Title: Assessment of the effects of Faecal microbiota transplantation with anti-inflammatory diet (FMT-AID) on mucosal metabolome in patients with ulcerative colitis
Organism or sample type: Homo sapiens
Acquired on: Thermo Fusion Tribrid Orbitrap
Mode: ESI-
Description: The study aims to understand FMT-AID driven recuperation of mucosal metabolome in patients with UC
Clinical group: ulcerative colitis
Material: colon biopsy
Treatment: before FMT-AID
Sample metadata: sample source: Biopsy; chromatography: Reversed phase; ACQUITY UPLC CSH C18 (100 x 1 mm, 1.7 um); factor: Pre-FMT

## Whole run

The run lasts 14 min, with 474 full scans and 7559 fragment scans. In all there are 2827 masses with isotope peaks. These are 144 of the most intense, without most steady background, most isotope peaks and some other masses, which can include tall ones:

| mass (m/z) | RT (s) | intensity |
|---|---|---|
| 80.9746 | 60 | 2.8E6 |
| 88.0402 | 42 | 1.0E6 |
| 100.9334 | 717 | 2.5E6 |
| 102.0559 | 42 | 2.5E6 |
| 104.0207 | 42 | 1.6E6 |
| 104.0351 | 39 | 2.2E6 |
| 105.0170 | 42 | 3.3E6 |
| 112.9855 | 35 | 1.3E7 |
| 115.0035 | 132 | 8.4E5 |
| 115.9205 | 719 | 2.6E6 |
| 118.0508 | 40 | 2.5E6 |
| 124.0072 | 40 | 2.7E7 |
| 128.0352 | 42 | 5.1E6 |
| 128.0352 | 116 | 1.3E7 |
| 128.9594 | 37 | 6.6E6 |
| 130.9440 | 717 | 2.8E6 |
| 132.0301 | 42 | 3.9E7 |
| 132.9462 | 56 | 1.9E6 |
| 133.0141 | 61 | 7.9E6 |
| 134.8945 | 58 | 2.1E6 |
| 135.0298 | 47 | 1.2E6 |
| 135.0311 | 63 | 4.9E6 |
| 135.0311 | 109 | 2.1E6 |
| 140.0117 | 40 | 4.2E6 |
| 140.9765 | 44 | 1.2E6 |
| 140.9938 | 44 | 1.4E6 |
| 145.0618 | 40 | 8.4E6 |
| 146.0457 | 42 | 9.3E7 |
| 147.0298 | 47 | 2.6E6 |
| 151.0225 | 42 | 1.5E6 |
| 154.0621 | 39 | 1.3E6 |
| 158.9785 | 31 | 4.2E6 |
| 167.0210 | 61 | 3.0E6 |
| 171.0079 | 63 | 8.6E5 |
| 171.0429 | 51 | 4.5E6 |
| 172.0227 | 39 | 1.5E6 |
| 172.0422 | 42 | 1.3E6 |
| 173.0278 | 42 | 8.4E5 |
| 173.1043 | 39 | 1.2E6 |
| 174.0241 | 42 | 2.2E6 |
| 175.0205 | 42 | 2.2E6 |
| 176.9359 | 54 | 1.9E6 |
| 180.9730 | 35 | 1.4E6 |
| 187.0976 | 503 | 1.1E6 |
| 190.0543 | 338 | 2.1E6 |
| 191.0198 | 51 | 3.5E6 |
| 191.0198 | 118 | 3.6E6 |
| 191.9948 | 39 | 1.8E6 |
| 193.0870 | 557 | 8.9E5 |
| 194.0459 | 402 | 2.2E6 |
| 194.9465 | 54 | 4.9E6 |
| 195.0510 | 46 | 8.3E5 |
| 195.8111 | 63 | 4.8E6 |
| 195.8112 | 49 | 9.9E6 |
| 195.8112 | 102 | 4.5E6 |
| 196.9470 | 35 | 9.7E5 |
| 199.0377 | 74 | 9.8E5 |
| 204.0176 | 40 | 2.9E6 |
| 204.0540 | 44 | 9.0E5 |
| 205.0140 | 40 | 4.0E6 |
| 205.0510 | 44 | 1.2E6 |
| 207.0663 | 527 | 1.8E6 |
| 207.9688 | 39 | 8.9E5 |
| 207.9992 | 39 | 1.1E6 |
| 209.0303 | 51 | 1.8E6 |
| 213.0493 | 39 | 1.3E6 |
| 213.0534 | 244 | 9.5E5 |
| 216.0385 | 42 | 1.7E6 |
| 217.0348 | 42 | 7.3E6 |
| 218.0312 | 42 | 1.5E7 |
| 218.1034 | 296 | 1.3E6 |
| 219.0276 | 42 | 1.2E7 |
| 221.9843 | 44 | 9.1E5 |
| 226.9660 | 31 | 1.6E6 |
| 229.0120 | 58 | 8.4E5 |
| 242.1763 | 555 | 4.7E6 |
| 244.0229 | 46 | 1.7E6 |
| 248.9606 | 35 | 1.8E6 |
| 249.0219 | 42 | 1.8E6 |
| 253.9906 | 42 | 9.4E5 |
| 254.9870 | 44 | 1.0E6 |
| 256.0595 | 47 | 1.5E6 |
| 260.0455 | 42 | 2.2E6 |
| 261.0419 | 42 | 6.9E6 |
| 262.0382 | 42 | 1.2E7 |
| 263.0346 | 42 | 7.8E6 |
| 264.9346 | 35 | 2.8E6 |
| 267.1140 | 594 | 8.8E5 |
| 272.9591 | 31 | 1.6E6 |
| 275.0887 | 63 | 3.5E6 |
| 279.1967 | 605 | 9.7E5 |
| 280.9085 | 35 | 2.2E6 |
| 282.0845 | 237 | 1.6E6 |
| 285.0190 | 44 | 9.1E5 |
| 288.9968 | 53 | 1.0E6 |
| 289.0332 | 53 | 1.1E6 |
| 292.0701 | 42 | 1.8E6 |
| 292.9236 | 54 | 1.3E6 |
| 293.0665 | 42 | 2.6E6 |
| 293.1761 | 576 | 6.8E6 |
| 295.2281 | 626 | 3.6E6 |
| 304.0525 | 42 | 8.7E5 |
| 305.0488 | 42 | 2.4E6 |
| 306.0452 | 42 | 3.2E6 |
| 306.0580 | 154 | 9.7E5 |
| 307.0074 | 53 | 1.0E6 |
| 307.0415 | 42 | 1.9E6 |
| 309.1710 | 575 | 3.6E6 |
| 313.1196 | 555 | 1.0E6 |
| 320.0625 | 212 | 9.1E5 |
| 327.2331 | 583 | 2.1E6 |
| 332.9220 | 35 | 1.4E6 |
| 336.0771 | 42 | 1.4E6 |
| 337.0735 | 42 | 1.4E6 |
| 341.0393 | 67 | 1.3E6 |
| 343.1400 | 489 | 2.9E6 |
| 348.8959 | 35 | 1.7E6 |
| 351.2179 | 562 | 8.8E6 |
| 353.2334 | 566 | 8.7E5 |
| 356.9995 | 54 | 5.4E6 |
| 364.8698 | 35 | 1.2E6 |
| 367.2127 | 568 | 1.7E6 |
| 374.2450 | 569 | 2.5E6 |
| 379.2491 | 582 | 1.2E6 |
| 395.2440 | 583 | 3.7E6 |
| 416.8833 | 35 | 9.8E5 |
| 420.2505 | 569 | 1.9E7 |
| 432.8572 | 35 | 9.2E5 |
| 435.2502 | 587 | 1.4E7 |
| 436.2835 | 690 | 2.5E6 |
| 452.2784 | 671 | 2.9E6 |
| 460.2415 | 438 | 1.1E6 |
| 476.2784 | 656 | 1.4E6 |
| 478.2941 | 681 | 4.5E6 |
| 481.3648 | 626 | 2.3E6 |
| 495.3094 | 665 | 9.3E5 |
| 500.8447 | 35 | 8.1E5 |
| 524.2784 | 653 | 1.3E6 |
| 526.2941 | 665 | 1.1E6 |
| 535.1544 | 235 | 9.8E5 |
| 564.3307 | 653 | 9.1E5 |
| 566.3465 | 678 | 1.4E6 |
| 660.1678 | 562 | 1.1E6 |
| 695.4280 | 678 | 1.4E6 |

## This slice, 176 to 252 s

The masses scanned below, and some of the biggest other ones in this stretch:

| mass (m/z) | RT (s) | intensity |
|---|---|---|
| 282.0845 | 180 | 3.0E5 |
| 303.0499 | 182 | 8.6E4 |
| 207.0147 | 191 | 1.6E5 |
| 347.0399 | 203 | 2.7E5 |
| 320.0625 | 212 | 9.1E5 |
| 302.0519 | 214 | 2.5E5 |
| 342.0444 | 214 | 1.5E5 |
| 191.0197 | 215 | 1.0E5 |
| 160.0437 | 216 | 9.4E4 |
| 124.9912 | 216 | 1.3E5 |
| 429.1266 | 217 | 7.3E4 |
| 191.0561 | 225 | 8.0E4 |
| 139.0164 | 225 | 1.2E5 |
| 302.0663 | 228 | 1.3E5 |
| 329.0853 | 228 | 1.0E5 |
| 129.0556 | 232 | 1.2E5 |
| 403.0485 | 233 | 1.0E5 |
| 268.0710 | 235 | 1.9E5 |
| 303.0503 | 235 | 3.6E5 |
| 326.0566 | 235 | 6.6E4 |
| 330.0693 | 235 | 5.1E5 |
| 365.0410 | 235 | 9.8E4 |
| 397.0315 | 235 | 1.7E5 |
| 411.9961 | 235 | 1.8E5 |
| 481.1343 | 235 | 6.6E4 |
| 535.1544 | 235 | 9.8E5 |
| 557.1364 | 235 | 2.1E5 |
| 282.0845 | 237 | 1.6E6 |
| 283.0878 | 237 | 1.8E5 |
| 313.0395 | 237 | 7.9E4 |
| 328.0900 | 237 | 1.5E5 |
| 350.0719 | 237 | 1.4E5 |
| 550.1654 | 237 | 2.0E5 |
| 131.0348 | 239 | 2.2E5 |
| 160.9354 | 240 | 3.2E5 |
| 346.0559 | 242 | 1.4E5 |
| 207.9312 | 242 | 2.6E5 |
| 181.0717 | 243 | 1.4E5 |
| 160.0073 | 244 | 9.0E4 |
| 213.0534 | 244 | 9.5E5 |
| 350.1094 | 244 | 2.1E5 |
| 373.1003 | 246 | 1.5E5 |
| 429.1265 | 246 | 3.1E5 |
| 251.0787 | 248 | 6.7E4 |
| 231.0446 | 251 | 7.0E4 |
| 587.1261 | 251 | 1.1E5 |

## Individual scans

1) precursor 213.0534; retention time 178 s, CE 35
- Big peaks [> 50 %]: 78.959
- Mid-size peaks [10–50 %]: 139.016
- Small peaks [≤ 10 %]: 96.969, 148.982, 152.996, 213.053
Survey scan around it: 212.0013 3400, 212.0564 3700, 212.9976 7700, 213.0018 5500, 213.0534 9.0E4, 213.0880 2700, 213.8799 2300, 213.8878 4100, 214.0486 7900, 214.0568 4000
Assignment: Composition C6H14O6P-; not identified further. Confidence 1.00.
Fragment ions: m/z 78.959 O3P- | m/z 96.969 H2O4P- | m/z 139.016 C3H8O4P- (loss of C3H6O2) | m/z 152.996 C3H6O5P- (loss of C3H8O) | m/z 213.053 precursor

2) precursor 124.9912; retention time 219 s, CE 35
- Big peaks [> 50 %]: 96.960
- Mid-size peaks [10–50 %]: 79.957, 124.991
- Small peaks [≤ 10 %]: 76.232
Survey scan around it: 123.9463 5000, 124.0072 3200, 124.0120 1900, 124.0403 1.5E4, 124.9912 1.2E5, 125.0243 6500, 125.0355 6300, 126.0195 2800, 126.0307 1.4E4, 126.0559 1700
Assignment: Tentatively Ethyl sulfate, CCOS(=O)(=O)O or a related isomer (C2H6O4S, [M-H]-). Confidence 0.61. Class: Organic sulfuric acids and derivatives.
Ranked candidates for C2H6O4S [M-H]-: Ethyl sulfate, CCOS(=O)(=O)O, p=40% | none of these, p=60%
Fragment ions: m/z 96.960 HO4S- (loss of C2H4) | m/z 124.991 precursor

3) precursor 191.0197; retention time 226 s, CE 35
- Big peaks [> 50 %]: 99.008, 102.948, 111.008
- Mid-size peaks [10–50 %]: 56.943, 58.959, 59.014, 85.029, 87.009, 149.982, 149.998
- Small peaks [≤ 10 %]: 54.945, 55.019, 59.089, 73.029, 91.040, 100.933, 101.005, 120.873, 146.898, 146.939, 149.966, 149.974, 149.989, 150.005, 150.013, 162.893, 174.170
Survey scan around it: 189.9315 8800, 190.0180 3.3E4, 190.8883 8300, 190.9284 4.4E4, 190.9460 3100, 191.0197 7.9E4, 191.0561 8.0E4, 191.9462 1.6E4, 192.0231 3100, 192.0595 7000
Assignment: Ion C6H7O7-, likely [M-H]- of C6H8O7; structure open. Confidence 0.98.
Ranked candidates for C6H8O7 [M-H]-: Citric acid, O=C(O)CC(O)(CC(=O)O)C(=O)O, p=23% | Isocitric acid, O=C(O)CC(C(=O)O)C(O)C(=O)O, p=10% | 2,5-didehydro-gluconic acid, O=C(O)C(=O)C(O)C(O)C(=O)CO, p=5% | Glucaro-1,4-lactone, O=C1OC(C(O)C(=O)O)C(O)C1O, p=5% | galactaro-1,5-lactone, O=C1OC(C(=O)O)C(O)C(O)C1O, p=5% | none of these, p=52%
Fragment ions: m/z 55.019 C3H3O- | m/z 59.014 C2H3O2- | m/z 73.029 C3H5O2- | m/z 85.029 C4H5O2- | m/z 87.009 C3H3O3- | m/z 91.040 C3H7O3- (loss of C3O4) | m/z 99.008 C4H3O3- (loss of C2H4O4) | m/z 111.008 C5H3O3- (loss of CH4O4)

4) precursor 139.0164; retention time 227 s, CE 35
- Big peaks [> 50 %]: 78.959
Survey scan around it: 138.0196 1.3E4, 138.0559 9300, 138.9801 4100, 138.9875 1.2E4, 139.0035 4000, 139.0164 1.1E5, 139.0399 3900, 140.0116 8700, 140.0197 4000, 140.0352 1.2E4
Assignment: Tentative composition C3H8O4P-. Confidence 0.63.
Ranked candidates for C3H9O4P [M-H]-: Isopropyl dihydrogen phosphate, CC(C)OP(=O)(O)O, p=37% | none of these, p=63%
Fragment ions: m/z 78.959 O3P- (loss of C3H8O)

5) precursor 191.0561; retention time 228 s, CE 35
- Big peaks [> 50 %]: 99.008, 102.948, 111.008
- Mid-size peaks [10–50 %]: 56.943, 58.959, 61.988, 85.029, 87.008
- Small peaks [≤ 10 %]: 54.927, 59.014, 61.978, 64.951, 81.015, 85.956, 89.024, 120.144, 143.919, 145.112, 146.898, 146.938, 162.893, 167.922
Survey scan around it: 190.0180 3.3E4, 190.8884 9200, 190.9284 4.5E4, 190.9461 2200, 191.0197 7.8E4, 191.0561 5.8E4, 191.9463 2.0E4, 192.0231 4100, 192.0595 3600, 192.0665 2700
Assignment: Composition C7H11O6-; not identified further. Confidence 1.00.
Fragment ions: m/z 59.014 C2H3O2- | m/z 85.029 C4H5O2- | m/z 87.008 C3H3O3- | m/z 89.024 C3H5O3- | m/z 99.008 C4H3O3- (loss of C3H8O3) | m/z 111.008 C5H3O3-

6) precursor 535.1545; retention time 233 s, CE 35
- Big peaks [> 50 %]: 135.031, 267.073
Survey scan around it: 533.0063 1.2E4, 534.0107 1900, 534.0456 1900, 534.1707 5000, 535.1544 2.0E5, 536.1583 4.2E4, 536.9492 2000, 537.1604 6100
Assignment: Composition C20H23N8O10-; not identified further. Confidence 0.99. Class: Purine nucleosides.
Fragment ions: m/z 135.031 C5H3N4O-

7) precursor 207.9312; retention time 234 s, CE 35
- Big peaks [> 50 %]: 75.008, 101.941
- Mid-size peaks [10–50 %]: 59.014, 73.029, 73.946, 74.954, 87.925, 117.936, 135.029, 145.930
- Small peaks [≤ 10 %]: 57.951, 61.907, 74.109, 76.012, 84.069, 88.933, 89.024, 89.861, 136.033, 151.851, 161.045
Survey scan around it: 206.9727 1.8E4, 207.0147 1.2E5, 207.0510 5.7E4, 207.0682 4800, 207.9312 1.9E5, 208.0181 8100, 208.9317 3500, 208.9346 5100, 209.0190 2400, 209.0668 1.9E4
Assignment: Likely iron adduct ion: FeC3H4O7-. Confidence 0.71.

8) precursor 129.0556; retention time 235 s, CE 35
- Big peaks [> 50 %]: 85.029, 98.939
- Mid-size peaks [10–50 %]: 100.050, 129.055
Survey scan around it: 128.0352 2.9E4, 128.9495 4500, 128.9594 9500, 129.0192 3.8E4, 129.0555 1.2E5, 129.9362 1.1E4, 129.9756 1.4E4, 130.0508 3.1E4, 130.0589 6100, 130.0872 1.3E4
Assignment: Tentative composition C6H9O3-. Some main peaks are unassigned, so the spectrum may be mixed.

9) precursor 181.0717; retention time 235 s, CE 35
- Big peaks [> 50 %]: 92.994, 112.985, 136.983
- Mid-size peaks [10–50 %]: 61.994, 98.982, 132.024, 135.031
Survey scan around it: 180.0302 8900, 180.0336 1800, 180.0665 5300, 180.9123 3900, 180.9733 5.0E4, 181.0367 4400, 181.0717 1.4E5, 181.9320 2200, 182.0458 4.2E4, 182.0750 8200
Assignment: Tentative composition C6H13O6-. Some main peaks are unassigned, so the spectrum may be mixed.

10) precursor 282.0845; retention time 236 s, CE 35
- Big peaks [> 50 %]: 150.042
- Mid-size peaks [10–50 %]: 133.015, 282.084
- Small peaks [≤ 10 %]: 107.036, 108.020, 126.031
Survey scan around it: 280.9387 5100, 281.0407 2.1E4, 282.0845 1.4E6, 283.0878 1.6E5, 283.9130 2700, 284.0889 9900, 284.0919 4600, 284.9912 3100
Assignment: C10H13N5O5, seen as [M-H]-. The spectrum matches Guanosine, N=c1nc(O)c2ncn(C3OC(CO)C(O)C3O)c2[nH]1 (MSI level 2). Compound class: Nucleosides, nucleotides, and analogues > Purine nucleosides.
Fragment ions: m/z 107.036 C4H3N4- | m/z 108.020 C4H2N3O- | m/z 126.031 C4H4N3O2- | m/z 150.042 C5H4N5O- (*n1cnc2c(O)nc(=N)[nH]c21) | m/z 282.084 precursor

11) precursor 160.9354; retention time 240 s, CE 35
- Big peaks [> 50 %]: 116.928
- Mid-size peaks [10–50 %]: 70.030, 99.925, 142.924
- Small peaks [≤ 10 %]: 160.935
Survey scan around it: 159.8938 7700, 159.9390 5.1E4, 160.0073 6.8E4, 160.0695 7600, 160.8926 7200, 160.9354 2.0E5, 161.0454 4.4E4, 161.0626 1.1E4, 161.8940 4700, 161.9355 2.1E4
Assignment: Likely inorganic or metal-containing ion. Confidence 0.80.

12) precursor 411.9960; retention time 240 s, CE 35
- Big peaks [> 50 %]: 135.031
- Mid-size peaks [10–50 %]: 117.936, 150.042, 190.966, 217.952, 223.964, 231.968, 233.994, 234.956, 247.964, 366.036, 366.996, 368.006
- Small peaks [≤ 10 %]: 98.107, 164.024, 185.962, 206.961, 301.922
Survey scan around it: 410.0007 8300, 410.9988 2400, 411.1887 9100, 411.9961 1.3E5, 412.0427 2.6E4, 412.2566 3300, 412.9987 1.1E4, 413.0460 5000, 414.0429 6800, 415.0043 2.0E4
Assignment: Mass differences fit CO2 to 368.006.

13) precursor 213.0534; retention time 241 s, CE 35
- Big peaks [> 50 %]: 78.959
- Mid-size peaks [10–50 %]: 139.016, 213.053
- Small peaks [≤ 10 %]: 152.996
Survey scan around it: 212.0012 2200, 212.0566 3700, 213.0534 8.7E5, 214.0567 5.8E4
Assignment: Composition C6H14O6P-; not identified further. Confidence 1.00.
Fragment ions: m/z 78.959 O3P- | m/z 139.016 C3H8O4P- (loss of C3H6O2) | m/z 152.996 C3H6O5P- (loss of C3H8O) | m/z 213.053 precursor

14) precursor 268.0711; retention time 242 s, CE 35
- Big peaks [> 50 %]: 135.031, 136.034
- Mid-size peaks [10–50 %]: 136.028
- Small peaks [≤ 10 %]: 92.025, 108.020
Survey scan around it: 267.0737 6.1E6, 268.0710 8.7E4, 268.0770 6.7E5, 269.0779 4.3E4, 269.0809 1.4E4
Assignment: Not annotated. The spectrum may be mixed.

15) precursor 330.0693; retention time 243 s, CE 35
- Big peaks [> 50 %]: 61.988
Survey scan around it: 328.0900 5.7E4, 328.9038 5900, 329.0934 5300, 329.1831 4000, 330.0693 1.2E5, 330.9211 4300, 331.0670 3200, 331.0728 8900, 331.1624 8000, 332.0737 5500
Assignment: No confident match or formula.

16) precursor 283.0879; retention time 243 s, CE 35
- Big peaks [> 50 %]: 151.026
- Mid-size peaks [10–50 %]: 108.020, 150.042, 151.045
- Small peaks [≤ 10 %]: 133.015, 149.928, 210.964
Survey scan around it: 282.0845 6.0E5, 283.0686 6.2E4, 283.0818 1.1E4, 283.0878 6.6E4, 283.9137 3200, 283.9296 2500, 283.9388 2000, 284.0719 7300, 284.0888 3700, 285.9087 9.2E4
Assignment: Tentatively Guanosine, Nc1nc2c(ncn2C2OC(CO)C(O)C2O)c(=O)[nH]1 (C10H13N5O5, [M-H]-). What was isolated is the M+1 isotope of that ion. Confidence 0.61. The spectrum may be mixed.

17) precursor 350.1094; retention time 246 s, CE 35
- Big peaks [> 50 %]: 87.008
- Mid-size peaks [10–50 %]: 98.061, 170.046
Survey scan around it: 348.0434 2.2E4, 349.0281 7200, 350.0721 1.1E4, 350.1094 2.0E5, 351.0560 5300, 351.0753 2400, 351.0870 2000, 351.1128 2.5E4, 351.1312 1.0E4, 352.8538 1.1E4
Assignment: Ion C13H20NO10-, likely [M-H]- of C13H21NO10; structure open. Confidence 0.96.
Ranked candidates for C13H21NO10 [M-H]-: N-Acetyl-9-O-acetylneuraminic acid, CC(=O)NC1C(O)CC(O)(C(=O)O)OC1C(O)C(O)COC(C)=O, p=47% | 7-O-Acetyl-N-acetylneuraminic acid, CC(=O)NC1C(O)CC(O)(C(=O)O)OC1C(OC(C)=O)C(O)CO, p=10% | CC(=O)NC(C(O)CC(=O)C(=O)O)C(O)C(O)C(O)COC(C)=O, p=5% | CC(=O)NC1C(O)CC(O)(C(=O)O)OC1C(O)C(CO)OC(C)=O, p=4% | CC(=O)NC1C(OC(C)=O)CC(O)(C(=O)O)OC1C(O)C(O)CO, p=3% | none of these, p=31%
Fragment ions: m/z 87.008 C3H3O3- | m/z 98.061 C5H8NO- | m/z 170.046 C7H8NO4-

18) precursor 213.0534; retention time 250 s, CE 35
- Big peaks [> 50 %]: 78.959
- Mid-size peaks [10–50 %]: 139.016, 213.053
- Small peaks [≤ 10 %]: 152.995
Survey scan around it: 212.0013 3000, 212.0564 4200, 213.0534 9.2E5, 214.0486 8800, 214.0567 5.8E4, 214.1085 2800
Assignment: Composition C6H14O6P-; not identified further. Confidence 1.00.
Fragment ions: m/z 78.959 O3P- | m/z 139.016 C3H8O4P- (loss of C3H6O2) | m/z 152.995 C3H6O5P- (loss of C3H8O) | m/z 213.053 precursor

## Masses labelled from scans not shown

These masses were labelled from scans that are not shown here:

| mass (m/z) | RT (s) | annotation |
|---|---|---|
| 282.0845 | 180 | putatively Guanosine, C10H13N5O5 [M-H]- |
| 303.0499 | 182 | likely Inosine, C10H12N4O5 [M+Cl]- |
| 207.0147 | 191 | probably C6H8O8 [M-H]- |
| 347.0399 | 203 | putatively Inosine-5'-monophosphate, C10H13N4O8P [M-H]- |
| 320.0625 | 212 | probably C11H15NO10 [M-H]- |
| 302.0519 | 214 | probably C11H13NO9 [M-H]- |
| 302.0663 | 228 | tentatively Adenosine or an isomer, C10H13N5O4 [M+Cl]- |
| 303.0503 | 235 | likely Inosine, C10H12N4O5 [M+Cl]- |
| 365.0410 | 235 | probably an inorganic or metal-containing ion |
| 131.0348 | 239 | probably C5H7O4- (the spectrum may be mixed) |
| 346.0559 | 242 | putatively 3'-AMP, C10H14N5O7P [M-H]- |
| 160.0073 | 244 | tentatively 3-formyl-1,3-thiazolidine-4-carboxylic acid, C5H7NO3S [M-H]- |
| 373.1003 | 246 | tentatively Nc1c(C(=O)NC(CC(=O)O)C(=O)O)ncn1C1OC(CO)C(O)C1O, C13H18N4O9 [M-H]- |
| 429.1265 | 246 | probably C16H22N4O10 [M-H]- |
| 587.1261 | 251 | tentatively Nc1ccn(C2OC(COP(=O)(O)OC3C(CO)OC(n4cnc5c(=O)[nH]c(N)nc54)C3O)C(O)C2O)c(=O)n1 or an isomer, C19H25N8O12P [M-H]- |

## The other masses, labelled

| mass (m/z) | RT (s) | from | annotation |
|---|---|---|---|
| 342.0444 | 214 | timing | probably [M+Na-2H]- of the molecule that gives 320.0625 (C11H15NO10) |
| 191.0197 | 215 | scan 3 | probably C6H8O7 [M-H]- |
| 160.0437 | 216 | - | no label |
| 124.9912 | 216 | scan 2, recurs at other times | tentatively Ethyl sulfate or an isomer, C2H6O4S [M-H]- (perhaps background, or a peak's tail) |
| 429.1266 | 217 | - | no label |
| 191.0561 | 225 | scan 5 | C7H11O6- |
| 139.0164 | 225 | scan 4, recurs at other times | tentatively C3H8O4P- (perhaps background, or a peak's tail) |
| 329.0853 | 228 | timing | probably [M+NO3]- of the molecule that gives 302.0663 (tentatively Adenosine or an isomer) |
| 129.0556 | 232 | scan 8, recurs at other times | tentatively C6H9O3- (the spectrum may be mixed) (perhaps background, or a peak's tail) |
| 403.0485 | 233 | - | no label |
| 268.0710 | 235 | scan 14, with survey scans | probably an isotope peak of 267.0737 |
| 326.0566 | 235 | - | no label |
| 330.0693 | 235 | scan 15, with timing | probably [M+NO3]- of the molecule that gives 303.0503 (likely Inosine) |
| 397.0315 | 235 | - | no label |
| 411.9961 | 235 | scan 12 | no label |
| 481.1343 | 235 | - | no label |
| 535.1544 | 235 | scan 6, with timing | probably [2M-H]- of the molecule that gives 303.0503 (likely Inosine) |
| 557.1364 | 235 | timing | probably [2M+Na-2H]- of the molecule that gives 303.0503 (likely Inosine) |
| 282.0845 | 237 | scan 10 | putatively Guanosine, C10H13N5O5 [M-H]- |
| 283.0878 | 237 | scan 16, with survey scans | probably an isotope peak of 282.0845 |
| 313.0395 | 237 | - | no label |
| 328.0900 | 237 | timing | probably [M+HCOO]- of the molecule that gives 282.0845 (putatively Guanosine) |
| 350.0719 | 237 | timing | probably [M-H+HCOONa]- of the molecule that gives 282.0845 (putatively Guanosine) |
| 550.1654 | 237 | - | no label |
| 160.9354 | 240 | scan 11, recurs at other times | probably an inorganic or metal-containing ion (perhaps background, or a peak's tail) |
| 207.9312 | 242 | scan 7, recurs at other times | probably an iron adduct ion (perhaps background, or a peak's tail) |
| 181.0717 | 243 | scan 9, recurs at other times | tentatively C6H13O6- (the spectrum may be mixed) (perhaps background, or a peak's tail) |
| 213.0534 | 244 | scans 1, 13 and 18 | C6H14O6P- |
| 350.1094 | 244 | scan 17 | probably C13H21NO10 [M-H]- |
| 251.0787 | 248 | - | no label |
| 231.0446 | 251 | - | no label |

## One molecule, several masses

- At 212 s, 2 masses probably come from one molecule, C11H15NO10: 320.0625 [M-H]- and 342.0444 [M+Na-2H]-.
- At 228 s, 2 masses probably come from one molecule, tentatively Adenosine or an isomer (C10H13N5O4): 302.0663 [M+Cl]- and 329.0853 [M+NO3]-.
- At 235 s, 4 masses probably come from one molecule, likely Inosine (C10H12N4O5): 303.0503 [M+Cl]-, 330.0693 [M+NO3]-, 535.1544 [2M-H]- and 557.1364 [2M+Na-2H]-.
- At 237 s, 3 masses probably come from one molecule, putatively Guanosine (C10H13N5O5): 282.0845 [M-H]-, 328.0900 [M+HCOO]- and 350.0719 [M-H+HCOONa]-.